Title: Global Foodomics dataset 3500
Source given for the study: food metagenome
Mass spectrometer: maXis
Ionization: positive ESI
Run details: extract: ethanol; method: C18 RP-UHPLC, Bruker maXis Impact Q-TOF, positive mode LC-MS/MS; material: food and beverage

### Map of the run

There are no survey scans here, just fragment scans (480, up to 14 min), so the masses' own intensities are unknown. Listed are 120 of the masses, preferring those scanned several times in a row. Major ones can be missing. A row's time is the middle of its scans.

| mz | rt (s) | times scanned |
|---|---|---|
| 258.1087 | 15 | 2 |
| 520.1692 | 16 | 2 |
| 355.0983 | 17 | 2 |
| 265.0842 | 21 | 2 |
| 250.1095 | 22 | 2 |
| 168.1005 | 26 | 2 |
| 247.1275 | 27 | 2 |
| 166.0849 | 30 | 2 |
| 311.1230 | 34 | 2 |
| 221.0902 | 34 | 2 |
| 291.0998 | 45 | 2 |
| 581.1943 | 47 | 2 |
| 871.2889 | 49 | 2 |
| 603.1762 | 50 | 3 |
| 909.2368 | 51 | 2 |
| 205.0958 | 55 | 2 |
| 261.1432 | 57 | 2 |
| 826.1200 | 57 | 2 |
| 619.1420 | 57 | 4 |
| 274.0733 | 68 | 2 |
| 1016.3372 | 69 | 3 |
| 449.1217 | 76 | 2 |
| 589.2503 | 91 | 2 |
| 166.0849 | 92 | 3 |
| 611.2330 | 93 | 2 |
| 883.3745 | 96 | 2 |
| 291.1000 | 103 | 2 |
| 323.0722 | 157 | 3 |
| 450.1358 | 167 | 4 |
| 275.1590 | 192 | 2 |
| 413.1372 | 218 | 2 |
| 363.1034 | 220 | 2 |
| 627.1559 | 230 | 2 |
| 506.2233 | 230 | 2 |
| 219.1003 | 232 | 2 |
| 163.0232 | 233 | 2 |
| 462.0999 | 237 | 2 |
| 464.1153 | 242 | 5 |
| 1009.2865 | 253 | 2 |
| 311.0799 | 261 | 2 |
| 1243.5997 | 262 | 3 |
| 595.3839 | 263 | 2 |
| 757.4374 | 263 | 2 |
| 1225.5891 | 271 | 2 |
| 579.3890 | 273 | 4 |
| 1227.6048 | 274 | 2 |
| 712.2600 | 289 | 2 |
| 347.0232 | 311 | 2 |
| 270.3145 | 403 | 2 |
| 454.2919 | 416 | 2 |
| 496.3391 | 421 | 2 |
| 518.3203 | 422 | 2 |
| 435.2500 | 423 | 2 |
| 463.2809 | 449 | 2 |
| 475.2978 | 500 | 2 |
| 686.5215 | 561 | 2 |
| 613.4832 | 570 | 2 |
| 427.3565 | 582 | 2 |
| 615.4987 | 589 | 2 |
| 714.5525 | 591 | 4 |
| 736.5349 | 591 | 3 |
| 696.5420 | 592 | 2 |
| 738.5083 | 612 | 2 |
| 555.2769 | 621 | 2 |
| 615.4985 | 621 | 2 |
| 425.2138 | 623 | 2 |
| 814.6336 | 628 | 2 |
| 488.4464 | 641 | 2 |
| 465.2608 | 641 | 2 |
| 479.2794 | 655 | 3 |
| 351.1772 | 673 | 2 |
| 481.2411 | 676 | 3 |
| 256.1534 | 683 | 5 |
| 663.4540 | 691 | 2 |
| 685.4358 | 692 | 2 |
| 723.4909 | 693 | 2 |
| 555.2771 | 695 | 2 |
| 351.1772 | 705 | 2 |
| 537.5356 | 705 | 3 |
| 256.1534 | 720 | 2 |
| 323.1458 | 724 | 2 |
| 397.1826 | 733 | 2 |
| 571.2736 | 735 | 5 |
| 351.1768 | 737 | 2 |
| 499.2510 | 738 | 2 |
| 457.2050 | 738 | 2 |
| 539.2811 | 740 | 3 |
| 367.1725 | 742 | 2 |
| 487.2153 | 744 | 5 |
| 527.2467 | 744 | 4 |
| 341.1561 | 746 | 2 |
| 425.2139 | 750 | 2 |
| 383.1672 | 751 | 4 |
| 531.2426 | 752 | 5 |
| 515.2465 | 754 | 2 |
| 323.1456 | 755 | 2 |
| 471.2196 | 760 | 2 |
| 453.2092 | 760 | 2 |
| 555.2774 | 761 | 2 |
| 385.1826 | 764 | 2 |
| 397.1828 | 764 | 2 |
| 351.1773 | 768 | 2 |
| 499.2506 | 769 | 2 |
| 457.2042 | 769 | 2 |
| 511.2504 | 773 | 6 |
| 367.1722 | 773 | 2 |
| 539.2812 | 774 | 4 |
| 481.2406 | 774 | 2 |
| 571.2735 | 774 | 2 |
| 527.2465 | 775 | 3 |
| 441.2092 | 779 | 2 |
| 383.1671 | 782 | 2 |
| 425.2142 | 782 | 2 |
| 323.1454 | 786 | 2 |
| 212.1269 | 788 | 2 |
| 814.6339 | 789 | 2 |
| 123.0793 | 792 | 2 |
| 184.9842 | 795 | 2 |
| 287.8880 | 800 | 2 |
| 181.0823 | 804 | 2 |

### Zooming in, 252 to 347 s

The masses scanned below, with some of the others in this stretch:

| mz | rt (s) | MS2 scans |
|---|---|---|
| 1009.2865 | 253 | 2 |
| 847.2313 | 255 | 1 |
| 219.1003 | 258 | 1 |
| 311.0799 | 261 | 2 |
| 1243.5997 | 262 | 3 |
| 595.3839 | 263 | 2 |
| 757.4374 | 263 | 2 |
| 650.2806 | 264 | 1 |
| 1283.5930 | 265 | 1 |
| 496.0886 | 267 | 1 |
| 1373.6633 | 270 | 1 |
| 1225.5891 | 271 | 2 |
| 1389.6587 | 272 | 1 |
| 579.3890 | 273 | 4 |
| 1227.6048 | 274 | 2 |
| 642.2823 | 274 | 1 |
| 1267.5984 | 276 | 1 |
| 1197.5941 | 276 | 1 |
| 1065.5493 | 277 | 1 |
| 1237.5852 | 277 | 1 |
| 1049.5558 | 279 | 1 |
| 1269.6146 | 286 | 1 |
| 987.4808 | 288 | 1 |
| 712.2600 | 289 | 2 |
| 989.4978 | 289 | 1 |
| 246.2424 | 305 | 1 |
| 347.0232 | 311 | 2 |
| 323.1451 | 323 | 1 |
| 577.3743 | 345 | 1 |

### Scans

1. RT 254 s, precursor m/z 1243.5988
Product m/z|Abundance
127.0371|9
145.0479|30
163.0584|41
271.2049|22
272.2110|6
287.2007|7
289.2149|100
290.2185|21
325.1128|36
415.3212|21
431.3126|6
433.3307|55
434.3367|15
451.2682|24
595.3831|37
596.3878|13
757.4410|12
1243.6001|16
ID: Tentatively CC1CCC2(OC1)OC1CC3C4CCC5CC(OC6OC(CO)C(O)C(OC7OC(CO)C(OC8OC(CO)C(O)C(OC9OC(CO)C(O)C(O)C9O)C8OC8OC(CO)C(O)C(O)C8O)C(O)C7O)C6O)C(O)CC5(C)C4CCC3(C)C1C2C or a related isomer (C57H94O29, [M+H]+). Confidence 0.52. Class: Steroids and steroid derivatives.
Fragment ions: 127.0371 C6H7O3+ | 145.0479 C6H9O4+ | 163.0584 C6H11O5+ | 271.2049 C19H27O+ | 287.2007 C19H27O2+ | 289.2149 C19H29O2+ | 325.1128 C12H21O10+ | 415.3212 C27H43O3+ | 431.3126 C27H43O4+ | 433.3307 C27H45O4+ | 451.2682 C25H39O7+ | 757.4410 C43H65O11+

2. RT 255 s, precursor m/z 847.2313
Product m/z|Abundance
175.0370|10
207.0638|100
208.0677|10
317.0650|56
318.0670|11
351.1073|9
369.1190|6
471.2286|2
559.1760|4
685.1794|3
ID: Likely formula C39H42O21 ([M+H]+, ion C39H43O21+). Confidence 0.97.
Fragment ions: 175.0370 C10H7O3+ | 207.0638 C11H11O4+
Chance of each structure for C39H42O21 [M+H]+: 0.11 COc1cc(-c2oc3cc(O)cc(O)c3c(=O)c2OC2OC(CO)C(O)C(O)C2OC2OC(COC(=O)C=Cc3cc(OC)c(O)c(OC)c3)C(O)C(O)C2O)ccc1O (in silico) | 0.09 isorhamnetin 3-(6''-(E)-sinapoylsophoroside), COc1cc(-c2oc3cc(O)cc(O)c3c(=O)c2OC2OC(COC(=O)C=Cc3cc(OC)c(O)c(OC)c3)C(O)C(O)C2OC2OC(CO)C(O)C(O)C2O)ccc1O | 0.80 something else

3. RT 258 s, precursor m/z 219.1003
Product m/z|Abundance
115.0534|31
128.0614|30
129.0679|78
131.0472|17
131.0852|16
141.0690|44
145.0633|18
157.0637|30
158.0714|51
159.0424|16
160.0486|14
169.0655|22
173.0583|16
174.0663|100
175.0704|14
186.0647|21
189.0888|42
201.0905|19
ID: Ion formula C13H15O3+; adduct and structure open. Confidence 1.00.
Fragment ions: 115.0534 C9H7+ | 129.0679 C10H9+ | 131.0472 C9H7O+ | 131.0852 C10H11+ | 141.0690 C11H9+ | 145.0633 C10H9O+ | 157.0637 C11H9O+ | 159.0424 C10H7O2+ | 173.0583 C11H9O2+ | 189.0888 C12H13O2+ | 201.0905 C13H13O2+

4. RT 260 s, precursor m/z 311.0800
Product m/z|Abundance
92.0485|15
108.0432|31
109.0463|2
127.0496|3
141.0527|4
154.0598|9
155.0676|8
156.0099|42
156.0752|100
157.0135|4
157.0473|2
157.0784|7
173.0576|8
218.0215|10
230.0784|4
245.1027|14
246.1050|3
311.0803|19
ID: [M+H]+ of C12H14N4O4S, probably Sulfadimethoxine, COc1cc(NS(=O)(=O)c2ccc(N)cc2)nc(OC)n1. Confidence 0.79. Class: Benzene and substituted derivatives.
Fragment ions: 92.0485 C6H6N+ | 108.0432 C6H6NO+ | 154.0598 C6H8N3O2+ | 155.0676 C8H11O3+ | 156.0099 C6H6NO2S+ | 156.0752 C6H10N3O2+ | 218.0215 C6H8N3O4S+ | 245.1027 C12H13N4O2+ | 311.0803 precursor
Chance of each structure for C12H14N4O4S [M+H]+: 0.79 Sulfadimethoxine, COc1cc(NS(=O)(=O)c2ccc(N)cc2)nc(OC)n1 | 0.09 sulphamoprine, COc1cc(OC)nc(NS(=O)(=O)c2ccc(N)cc2)n1 | 0.05 Sulfadoxine, COc1ncnc(NS(=O)(=O)c2ccc(N)cc2)c1OC | 0.07 something else

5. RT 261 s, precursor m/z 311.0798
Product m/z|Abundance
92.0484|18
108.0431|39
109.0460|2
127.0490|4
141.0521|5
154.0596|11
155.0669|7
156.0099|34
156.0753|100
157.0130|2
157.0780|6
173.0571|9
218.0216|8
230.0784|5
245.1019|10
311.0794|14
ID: [M+H]+ of C12H14N4O4S, probably Sulfadimethoxine, COc1cc(NS(=O)(=O)c2ccc(N)cc2)nc(OC)n1. Confidence 0.79. Class: Benzene and substituted derivatives.
Fragment ions: 92.0484 C6H6N+ | 108.0431 C6H6NO+ | 141.0521 C7H9O3+ | 154.0596 C6H8N3O2+ | 156.0099 C6H6NO2S+ | 156.0753 C6H10N3O2+ | 218.0216 C6H8N3O4S+ | 245.1019 C12H13N4O2+ | 311.0794 precursor
Chance of each structure for C12H14N4O4S [M+H]+: 0.79 Sulfadimethoxine, COc1cc(NS(=O)(=O)c2ccc(N)cc2)nc(OC)n1 | 0.09 sulphamoprine, COc1cc(OC)nc(NS(=O)(=O)c2ccc(N)cc2)n1 | 0.05 Sulfadoxine, COc1ncnc(NS(=O)(=O)c2ccc(N)cc2)c1OC | 0.07 something else

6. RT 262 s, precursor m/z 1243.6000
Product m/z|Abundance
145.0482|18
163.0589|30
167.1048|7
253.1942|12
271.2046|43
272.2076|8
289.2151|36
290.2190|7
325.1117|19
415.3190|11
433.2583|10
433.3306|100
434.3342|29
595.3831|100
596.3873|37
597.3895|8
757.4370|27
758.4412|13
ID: Ion formula C57H95O29+; adduct and structure open. Confidence 0.99.
Fragment ions: 145.0482 C6H9O4+ | 163.0589 C6H11O5+ | 167.1048 C10H15O2+ | 253.1942 C19H25+ | 271.2046 C19H27O+ | 289.2151 C19H29O2+ | 325.1117 C12H21O10+ | 415.3190 C27H43O3+ | 433.2583 C25H37O6+ | 433.3306 C27H45O4+

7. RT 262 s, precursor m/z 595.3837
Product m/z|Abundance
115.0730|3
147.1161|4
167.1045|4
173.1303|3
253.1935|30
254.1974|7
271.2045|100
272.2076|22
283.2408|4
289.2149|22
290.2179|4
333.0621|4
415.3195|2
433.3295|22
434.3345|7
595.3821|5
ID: Likely formula C33H54O9 ([M+H]+, ion C33H55O9+). Confidence 0.88. Class: Steroids and steroid derivatives.
Fragment ions: 253.1935 C19H25+ | 271.2045 C19H27O+ | 289.2149 C19H29O2+ | 433.3295 C27H45O4+ | 595.3821 precursor

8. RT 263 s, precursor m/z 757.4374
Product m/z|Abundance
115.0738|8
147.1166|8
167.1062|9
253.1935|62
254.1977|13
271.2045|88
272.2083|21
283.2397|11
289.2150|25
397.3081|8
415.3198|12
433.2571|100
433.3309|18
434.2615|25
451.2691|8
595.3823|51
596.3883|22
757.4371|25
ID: Likely formula C39H64O14 ([M+H]+, ion C39H65O14+). Confidence 0.88.
Fragment ions: 115.0738 C6H11O2+ | 147.1166 C11H15+ | 167.1062 C10H15O2+ | 253.1935 C19H25+ | 271.2045 C19H27O+ | 283.2397 C21H31+ | 289.2150 C19H29O2+ | 397.3081 C27H41O2+ | 415.3198 C27H43O3+ | 433.2571 C25H37O6+ | 433.3309 C27H45O4+ | 451.2691 C25H39O7+ | 595.3823 C33H55O9+ | 757.4371 precursor

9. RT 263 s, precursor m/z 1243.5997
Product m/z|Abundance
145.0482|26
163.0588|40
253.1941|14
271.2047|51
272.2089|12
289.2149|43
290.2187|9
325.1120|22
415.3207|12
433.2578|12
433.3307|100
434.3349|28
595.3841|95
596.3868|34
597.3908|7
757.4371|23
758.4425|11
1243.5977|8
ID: Tentatively CC1CCC2(OC1)OC1CC3C4CCC5CC(OC6OC(CO)C(O)C(OC7OC(CO)C(OC8OC(CO)C(O)C(OC9OC(CO)C(O)C(O)C9O)C8OC8OC(CO)C(O)C(O)C8O)C(O)C7O)C6O)C(O)CC5(C)C4CCC3(C)C1C2C or a related isomer (C57H94O29, [M+H]+). Confidence 0.52. Class: Steroids and steroid derivatives.
Fragment ions: 145.0482 C6H9O4+ | 163.0588 C6H11O5+ | 253.1941 C19H25+ | 271.2047 C19H27O+ | 289.2149 C19H29O2+ | 325.1120 C12H21O10+ | 415.3207 C27H43O3+ | 433.2578 C25H37O6+ | 433.3307 C27H45O4+ | 1243.5977 precursor

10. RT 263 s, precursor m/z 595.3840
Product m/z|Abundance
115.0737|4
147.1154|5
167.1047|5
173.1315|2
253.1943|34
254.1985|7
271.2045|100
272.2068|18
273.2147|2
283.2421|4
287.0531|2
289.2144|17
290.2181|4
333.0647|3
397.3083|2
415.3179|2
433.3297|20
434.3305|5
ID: Likely formula C33H54O9 ([M+H]+, ion C33H55O9+). Confidence 0.88. Class: Steroids and steroid derivatives.
Fragment ions: 147.1154 C11H15+ | 167.1047 C10H15O2+ | 253.1943 C19H25+ | 271.2045 C19H27O+ | 289.2144 C19H29O2+ | 433.3297 C27H45O4+

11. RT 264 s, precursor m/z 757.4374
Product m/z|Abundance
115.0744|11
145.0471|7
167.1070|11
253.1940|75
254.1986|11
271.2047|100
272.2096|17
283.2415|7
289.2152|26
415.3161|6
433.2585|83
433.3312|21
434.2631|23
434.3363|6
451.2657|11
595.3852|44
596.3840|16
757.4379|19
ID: Likely formula C39H64O14 ([M+H]+, ion C39H65O14+). Confidence 0.88. Class: Steroids and steroid derivatives.
Fragment ions: 115.0744 C6H11O2+ | 145.0471 C6H9O4+ | 253.1940 C19H25+ | 271.2047 C19H27O+ | 283.2415 C21H31+ | 289.2152 C19H29O2+ | 415.3161 C27H43O3+ | 433.2585 C25H37O6+ | 433.3312 C27H45O4+ | 451.2657 C25H39O7+ | 595.3852 C33H55O9+ | 757.4379 precursor

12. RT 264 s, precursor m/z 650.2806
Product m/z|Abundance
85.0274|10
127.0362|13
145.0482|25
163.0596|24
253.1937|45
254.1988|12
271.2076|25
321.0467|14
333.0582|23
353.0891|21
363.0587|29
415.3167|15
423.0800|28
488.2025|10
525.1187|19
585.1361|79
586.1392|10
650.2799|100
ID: Not annotated.

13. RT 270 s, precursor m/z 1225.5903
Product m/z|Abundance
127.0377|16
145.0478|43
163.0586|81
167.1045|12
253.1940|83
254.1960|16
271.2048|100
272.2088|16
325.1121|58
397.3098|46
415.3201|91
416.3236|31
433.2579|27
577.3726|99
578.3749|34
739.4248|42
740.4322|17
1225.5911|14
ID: Likely formula C57H92O28 ([M+H]+, ion C57H93O28+). Confidence 0.76. Class: Steroids and steroid derivatives.
Fragment ions: 127.0377 C6H7O3+ | 145.0478 C6H9O4+ | 163.0586 C6H11O5+ | 167.1045 C10H15O2+ | 253.1940 C19H25+ | 271.2048 C19H27O+ | 325.1121 C12H21O10+ | 397.3098 C27H41O2+ | 415.3201 C27H43O3+ | 433.2579 C25H37O6+
Chance of each structure: 0.46 CC1=C(CCC(C)COC2OC(CO)C(O)C(O)C2O)OC2CC3C4CC=C5CC(OC6OC(CO)C(OC7OC(CO)C(O)C(OC8OC(CO)C(O)C(O)C8O)C7OC7OC(CO)C(O)C(O)C7O)C(O)C6O)CCC5(C)C4CCC3(C)C12 as [M+H]+ | 0.07 CC(CCC1(O)OC2CC3C4CC=C5CC(OC6OC(CO)C(OC7OC(CO)C(O)C(OC8OC(CO)C(O)C(O)C8O)C7OC7OC(CO)C(O)C(O)C7O)C(O)C6O)CCC5(C)C4CCC3(C)C2C1C)COC1OC(CO)C(O)C(O)C1O as [M+H-H2O]+ | 0.47 something else

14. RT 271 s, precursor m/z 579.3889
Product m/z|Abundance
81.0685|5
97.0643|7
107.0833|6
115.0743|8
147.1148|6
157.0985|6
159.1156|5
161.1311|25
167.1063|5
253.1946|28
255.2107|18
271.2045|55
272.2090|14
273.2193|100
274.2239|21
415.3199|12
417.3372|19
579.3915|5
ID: Likely formula C33H54O8 ([M+H]+, ion C33H55O8+). Confidence 0.75.
Fragment ions: 81.0685 C6H9+ | 97.0643 C6H9O+ | 107.0833 C8H11+ | 115.0743 C6H11O2+ | 147.1148 C11H15+ | 157.0985 C12H13+ | 159.1156 C12H15+ | 161.1311 C12H17+ | 167.1063 C10H15O2+ | 253.1946 C19H25+ | 255.2107 C19H27+ | 271.2045 C19H27O+ | 273.2193 C19H29O+ | 415.3199 C27H43O3+
Chance of each structure for C33H54O8 [M+H]+: 0.04 CC1CCC2(OC1)OC1CC3C4CC(OC5OC(C)C(O)C(O)C5O)C5CC(O)CCC5(C)C4CCC3(C)C1C2C | 0.03 Brisbagenin fucoside, CC1CCC2(OC1)OC1CC3C4CCC5CC(O)CC(OC6OC(C)C(O)C(O)C6O)C5(C)C4CCC3(C)C1C2C | 0.03 CC1=C(CCC(C)COC(OC=CO)C(O)C(O)CO)OC2CC3C4CCC5CC(O)CCC5(C)C4CCC3(C)C12 | 0.90 something else

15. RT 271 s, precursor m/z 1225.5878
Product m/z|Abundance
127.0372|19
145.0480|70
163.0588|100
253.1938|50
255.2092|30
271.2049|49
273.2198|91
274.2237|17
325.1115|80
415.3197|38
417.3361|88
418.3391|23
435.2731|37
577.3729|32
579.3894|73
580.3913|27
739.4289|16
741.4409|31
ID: Ion formula C57H93O28+; adduct and structure open. Confidence 0.97. Class: Steroids and steroid derivatives.
Fragment ions: 127.0372 C6H7O3+ | 145.0480 C6H9O4+ | 163.0588 C6H11O5+ | 253.1938 C19H25+ | 255.2092 C19H27+ | 271.2049 C19H27O+ | 273.2198 C19H29O+ | 325.1115 C12H21O10+ | 415.3197 C27H43O3+ | 417.3361 C27H45O3+ | 435.2731 C25H39O6+ | 741.4409 C39H65O13+

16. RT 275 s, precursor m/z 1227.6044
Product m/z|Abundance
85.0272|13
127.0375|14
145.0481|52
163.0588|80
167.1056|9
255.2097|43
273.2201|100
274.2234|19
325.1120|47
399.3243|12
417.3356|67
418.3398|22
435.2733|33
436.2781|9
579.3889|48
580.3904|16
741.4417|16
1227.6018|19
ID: Tentatively CC(CCC1(O)OC2CC3C4CCC5CC(OC6OC(CO)C(OC7OC(CO)C(O)C(OC8OC(CO)C(O)C(O)C8O)C7OC7OC(CO)C(O)C(O)C7O)C(O)C6O)CCC5(C)C4CCC3(C)C2C1C)COC1OC(CO)C(O)C(O)C1O or a related isomer (C57H96O29, [M+H-H2O]+). Confidence 0.52.
Fragment ions: 85.0272 C4H5O2+ | 127.0375 C6H7O3+ | 145.0481 C6H9O4+ | 163.0588 C6H11O5+ | 167.1056 C10H15O2+ | 255.2097 C19H27+ | 273.2201 C19H29O+ | 325.1120 C12H21O10+ | 399.3243 C27H43O2+ | 417.3356 C27H45O3+ | 435.2733 C25H39O6+ | 1227.6018 precursor

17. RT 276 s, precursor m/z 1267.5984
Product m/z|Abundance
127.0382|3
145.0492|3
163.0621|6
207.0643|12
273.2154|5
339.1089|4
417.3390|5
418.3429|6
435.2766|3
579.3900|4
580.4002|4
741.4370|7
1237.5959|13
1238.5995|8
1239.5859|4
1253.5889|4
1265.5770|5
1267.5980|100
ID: Best ion formula, uncertain: C59H95O29+. A better scan would help confirm this.

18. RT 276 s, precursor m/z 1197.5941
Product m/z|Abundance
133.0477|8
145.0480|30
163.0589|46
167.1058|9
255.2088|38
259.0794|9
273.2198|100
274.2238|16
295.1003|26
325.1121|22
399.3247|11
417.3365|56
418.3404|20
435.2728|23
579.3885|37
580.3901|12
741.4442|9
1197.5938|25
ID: Tentatively CC1CCC2(OC1)OC1CC3C4CCC5CC(OC6OC(CO)C(OC7OC(CO)C(O)C(OC8OC(CO)C(O)C(OC9OCC(O)C(O)C9O)C8O)C7OC7OC(CO)C(O)C(O)C7O)C(O)C6O)CCC5(C)C4CCC3(C)C1C2C or a related isomer (C56H92O27, [M+H]+). Confidence 0.52. Class: Steroids and steroid derivatives.
Fragment ions: 133.0477 C5H9O4+ | 145.0480 C6H9O4+ | 163.0589 C6H11O5+ | 167.1058 C10H15O2+ | 255.2088 C19H27+ | 259.0794 C11H15O7+ | 273.2198 C19H29O+ | 295.1003 C11H19O9+ | 325.1121 C12H21O10+ | 399.3247 C27H43O2+ | 417.3365 C27H45O3+ | 435.2728 C25H39O6+ | 741.4442 C43H65O10+

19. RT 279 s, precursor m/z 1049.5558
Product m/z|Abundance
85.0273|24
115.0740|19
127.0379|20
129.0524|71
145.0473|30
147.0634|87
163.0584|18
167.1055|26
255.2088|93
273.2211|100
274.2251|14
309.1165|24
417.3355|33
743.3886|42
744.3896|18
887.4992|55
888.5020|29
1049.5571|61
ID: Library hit: Protodioscin; C51H84O22; [M+H]+; CC(CCC1(O)OC2CC3C4CC=C5CC(OC6OC(CO)C(OC7OC(C)C(O)C(O)C7O)C(O)C6OC6OC(C)C(O)C(O)C6O)CCC5(C)C4CCC3(C)C2C1C)COC1OC(CO)C(O)C(O)C1O. A positional isomer or stereoisomer could give the same spectrum. Class: Lipids and lipid-like molecules > Steroids and steroid derivatives.
Fragment ions: 85.0273 C4H5O2+ | 115.0740 C6H11O2+ | 127.0379 C6H7O3+ | 129.0524 C6H9O3+ | 145.0473 C6H9O4+ | 147.0634 C6H11O4+ | 163.0584 C6H11O5+ | 167.1055 C10H15O2+ | 255.2088 C19H27+ | 273.2211 C19H29O+ | 309.1165 C12H21O9+ | 417.3355 C27H45O3+ | 743.3886 C30H63O20+

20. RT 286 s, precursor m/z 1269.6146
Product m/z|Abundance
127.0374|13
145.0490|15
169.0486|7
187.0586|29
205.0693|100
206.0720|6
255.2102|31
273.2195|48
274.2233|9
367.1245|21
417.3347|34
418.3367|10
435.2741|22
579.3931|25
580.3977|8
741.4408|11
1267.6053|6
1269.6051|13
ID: Best ion formula, uncertain: C59H97O29+. Confidence 0.63.
Fragment ions: 127.0374 C6H7O3+ | 145.0490 C6H9O4+ | 169.0486 C8H9O4+ | 187.0586 C8H11O5+ | 205.0693 C8H13O6+ | 255.2102 C19H27+ | 273.2195 C19H29O+ | 417.3347 C27H45O3+ | 435.2741 C25H39O6+ | 1269.6051 precursor
Chance of each structure for C59H96O29 [M+H]+: 0.16 CC(=O)OCC1OC(OC2C(CO)OC(OC3CCC4(C)C(CCC5C4CCC4(C)C5CC5OC(CCC(C)COC6OC(CO)C(O)C(O)C6O)=C(C)C54)C3)C(O)C2O)C(OC2OC(CO)C(O)C(O)C2O)C(OC2OC(CO)C(O)C(O)C2O)C1O | 0.84 something else

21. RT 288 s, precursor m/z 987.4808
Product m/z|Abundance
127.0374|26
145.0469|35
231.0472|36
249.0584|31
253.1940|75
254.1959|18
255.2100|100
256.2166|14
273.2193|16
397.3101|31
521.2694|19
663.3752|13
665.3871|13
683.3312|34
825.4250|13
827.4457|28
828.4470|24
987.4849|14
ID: Mass differences fit C6H10O5 to 825.4250, C12H20O10 to 663.3752.

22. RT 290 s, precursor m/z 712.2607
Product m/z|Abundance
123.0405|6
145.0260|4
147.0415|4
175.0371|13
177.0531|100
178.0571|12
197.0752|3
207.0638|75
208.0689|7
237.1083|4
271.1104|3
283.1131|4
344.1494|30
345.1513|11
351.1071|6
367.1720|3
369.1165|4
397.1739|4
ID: Best ion formula, uncertain: C36H42NO14+. Confidence 0.65.
Fragment ions: 145.0260 C9H5O2+ | 147.0415 C9H7O2+ | 175.0371 C10H7O3+ | 177.0531 C10H9O3+ | 207.0638 C11H11O4+ | 283.1131 C14H19O6+ | 397.1739 C27H25O3+

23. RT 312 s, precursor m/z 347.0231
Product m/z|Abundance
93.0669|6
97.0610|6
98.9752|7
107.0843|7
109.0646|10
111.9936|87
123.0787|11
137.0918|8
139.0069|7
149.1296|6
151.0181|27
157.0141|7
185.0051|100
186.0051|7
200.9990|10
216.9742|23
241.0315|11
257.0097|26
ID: Candidate ion formulas, none certain: C9H13N2NaO9P+, score 0.28.

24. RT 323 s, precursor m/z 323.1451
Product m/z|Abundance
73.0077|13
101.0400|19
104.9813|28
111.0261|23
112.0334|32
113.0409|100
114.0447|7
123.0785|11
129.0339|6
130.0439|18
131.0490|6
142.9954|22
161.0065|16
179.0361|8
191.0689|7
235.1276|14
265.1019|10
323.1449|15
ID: By mass alone: 142.9954 C5H3O5+. Candidate ion formulas, none certain: C13H27N2O3S2+, score 0.12.

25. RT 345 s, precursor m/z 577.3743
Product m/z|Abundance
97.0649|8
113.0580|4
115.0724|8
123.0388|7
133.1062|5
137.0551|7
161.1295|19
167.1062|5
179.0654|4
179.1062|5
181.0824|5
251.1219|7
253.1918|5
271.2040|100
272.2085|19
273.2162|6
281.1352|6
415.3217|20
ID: Best ion formula, uncertain: C33H53O8+. A better scan would help confirm this. Confidence 0.75.
Fragment ions: 97.0649 C6H9O+ | 113.0580 C6H9O2+ | 115.0724 C6H11O2+ | 161.1295 C12H17+ | 167.1062 C10H15O2+ | 179.1062 C11H15O2+ | 181.0824 C10H13O3+ | 253.1918 C19H25+ | 271.2040 C19H27O+ | 273.2162 C19H29O+ | 281.1352 C15H21O5+

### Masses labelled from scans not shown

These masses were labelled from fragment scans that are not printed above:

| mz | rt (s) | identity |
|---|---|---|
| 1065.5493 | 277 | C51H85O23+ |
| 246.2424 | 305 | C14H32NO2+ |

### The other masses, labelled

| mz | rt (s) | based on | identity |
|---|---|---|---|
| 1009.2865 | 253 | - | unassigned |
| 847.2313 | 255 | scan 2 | probably C39H42O21 [M+H]+ |
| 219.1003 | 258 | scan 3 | C13H15O3+ |
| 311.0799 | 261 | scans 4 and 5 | likely Sulfadimethoxine, C12H14N4O4S [M+H]+, often an added standard |
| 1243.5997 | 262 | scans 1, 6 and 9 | tentatively CC1CCC2(OC1)OC1CC3C4CCC5CC(OC6OC(CO)C(O)C(OC7OC(CO)C(OC8OC(CO)C(O)C(OC9OC(CO)C(O)C(O)C9O)C8OC8OC(CO)C(O)C(O)C8O)C(O)C7O)C6O)C(O)CC5(C)C4CCC3(C)C1C2C or an isomer, C57H94O29 [M+H]+ |
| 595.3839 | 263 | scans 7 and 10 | probably C33H54O9 [M+H]+ |
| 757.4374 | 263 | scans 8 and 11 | probably C39H64O14 [M+H]+ |
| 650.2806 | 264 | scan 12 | unassigned |
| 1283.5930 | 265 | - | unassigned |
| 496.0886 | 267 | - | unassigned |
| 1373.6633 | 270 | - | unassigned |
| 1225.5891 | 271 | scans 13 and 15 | probably C57H92O28 [M+H]+ |
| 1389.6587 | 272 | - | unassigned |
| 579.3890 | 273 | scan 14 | probably C33H54O8 [M+H]+ |
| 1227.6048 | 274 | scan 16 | tentatively CC(CCC1(O)OC2CC3C4CCC5CC(OC6OC(CO)C(OC7OC(CO)C(O)C(OC8OC(CO)C(O)C(O)C8O)C7OC7OC(CO)C(O)C(O)C7O)C(O)C6O)CCC5(C)C4CCC3(C)C2C1C)COC1OC(CO)C(O)C(O)C1O or an isomer, C57H96O29 [M+H-H2O]+ |
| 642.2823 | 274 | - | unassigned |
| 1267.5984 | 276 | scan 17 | tentatively C59H95O29+ |
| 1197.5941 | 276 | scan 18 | tentatively CC1CCC2(OC1)OC1CC3C4CCC5CC(OC6OC(CO)C(OC7OC(CO)C(O)C(OC8OC(CO)C(O)C(OC9OCC(O)C(O)C9O)C8O)C7OC7OC(CO)C(O)C(O)C7O)C(O)C6O)CCC5(C)C4CCC3(C)C1C2C or an isomer, C56H92O27 [M+H]+ |
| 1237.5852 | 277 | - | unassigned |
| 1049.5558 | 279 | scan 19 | putatively Protodioscin or an isomer, C51H84O22 [M+H]+ |
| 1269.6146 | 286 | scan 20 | tentatively C59H97O29+ |
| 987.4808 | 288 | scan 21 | unassigned |
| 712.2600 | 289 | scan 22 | tentatively C36H42NO14+ |
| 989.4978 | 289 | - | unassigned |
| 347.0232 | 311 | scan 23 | unassigned |
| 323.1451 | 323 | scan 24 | unassigned |
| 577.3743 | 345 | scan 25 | tentatively C33H53O8+ |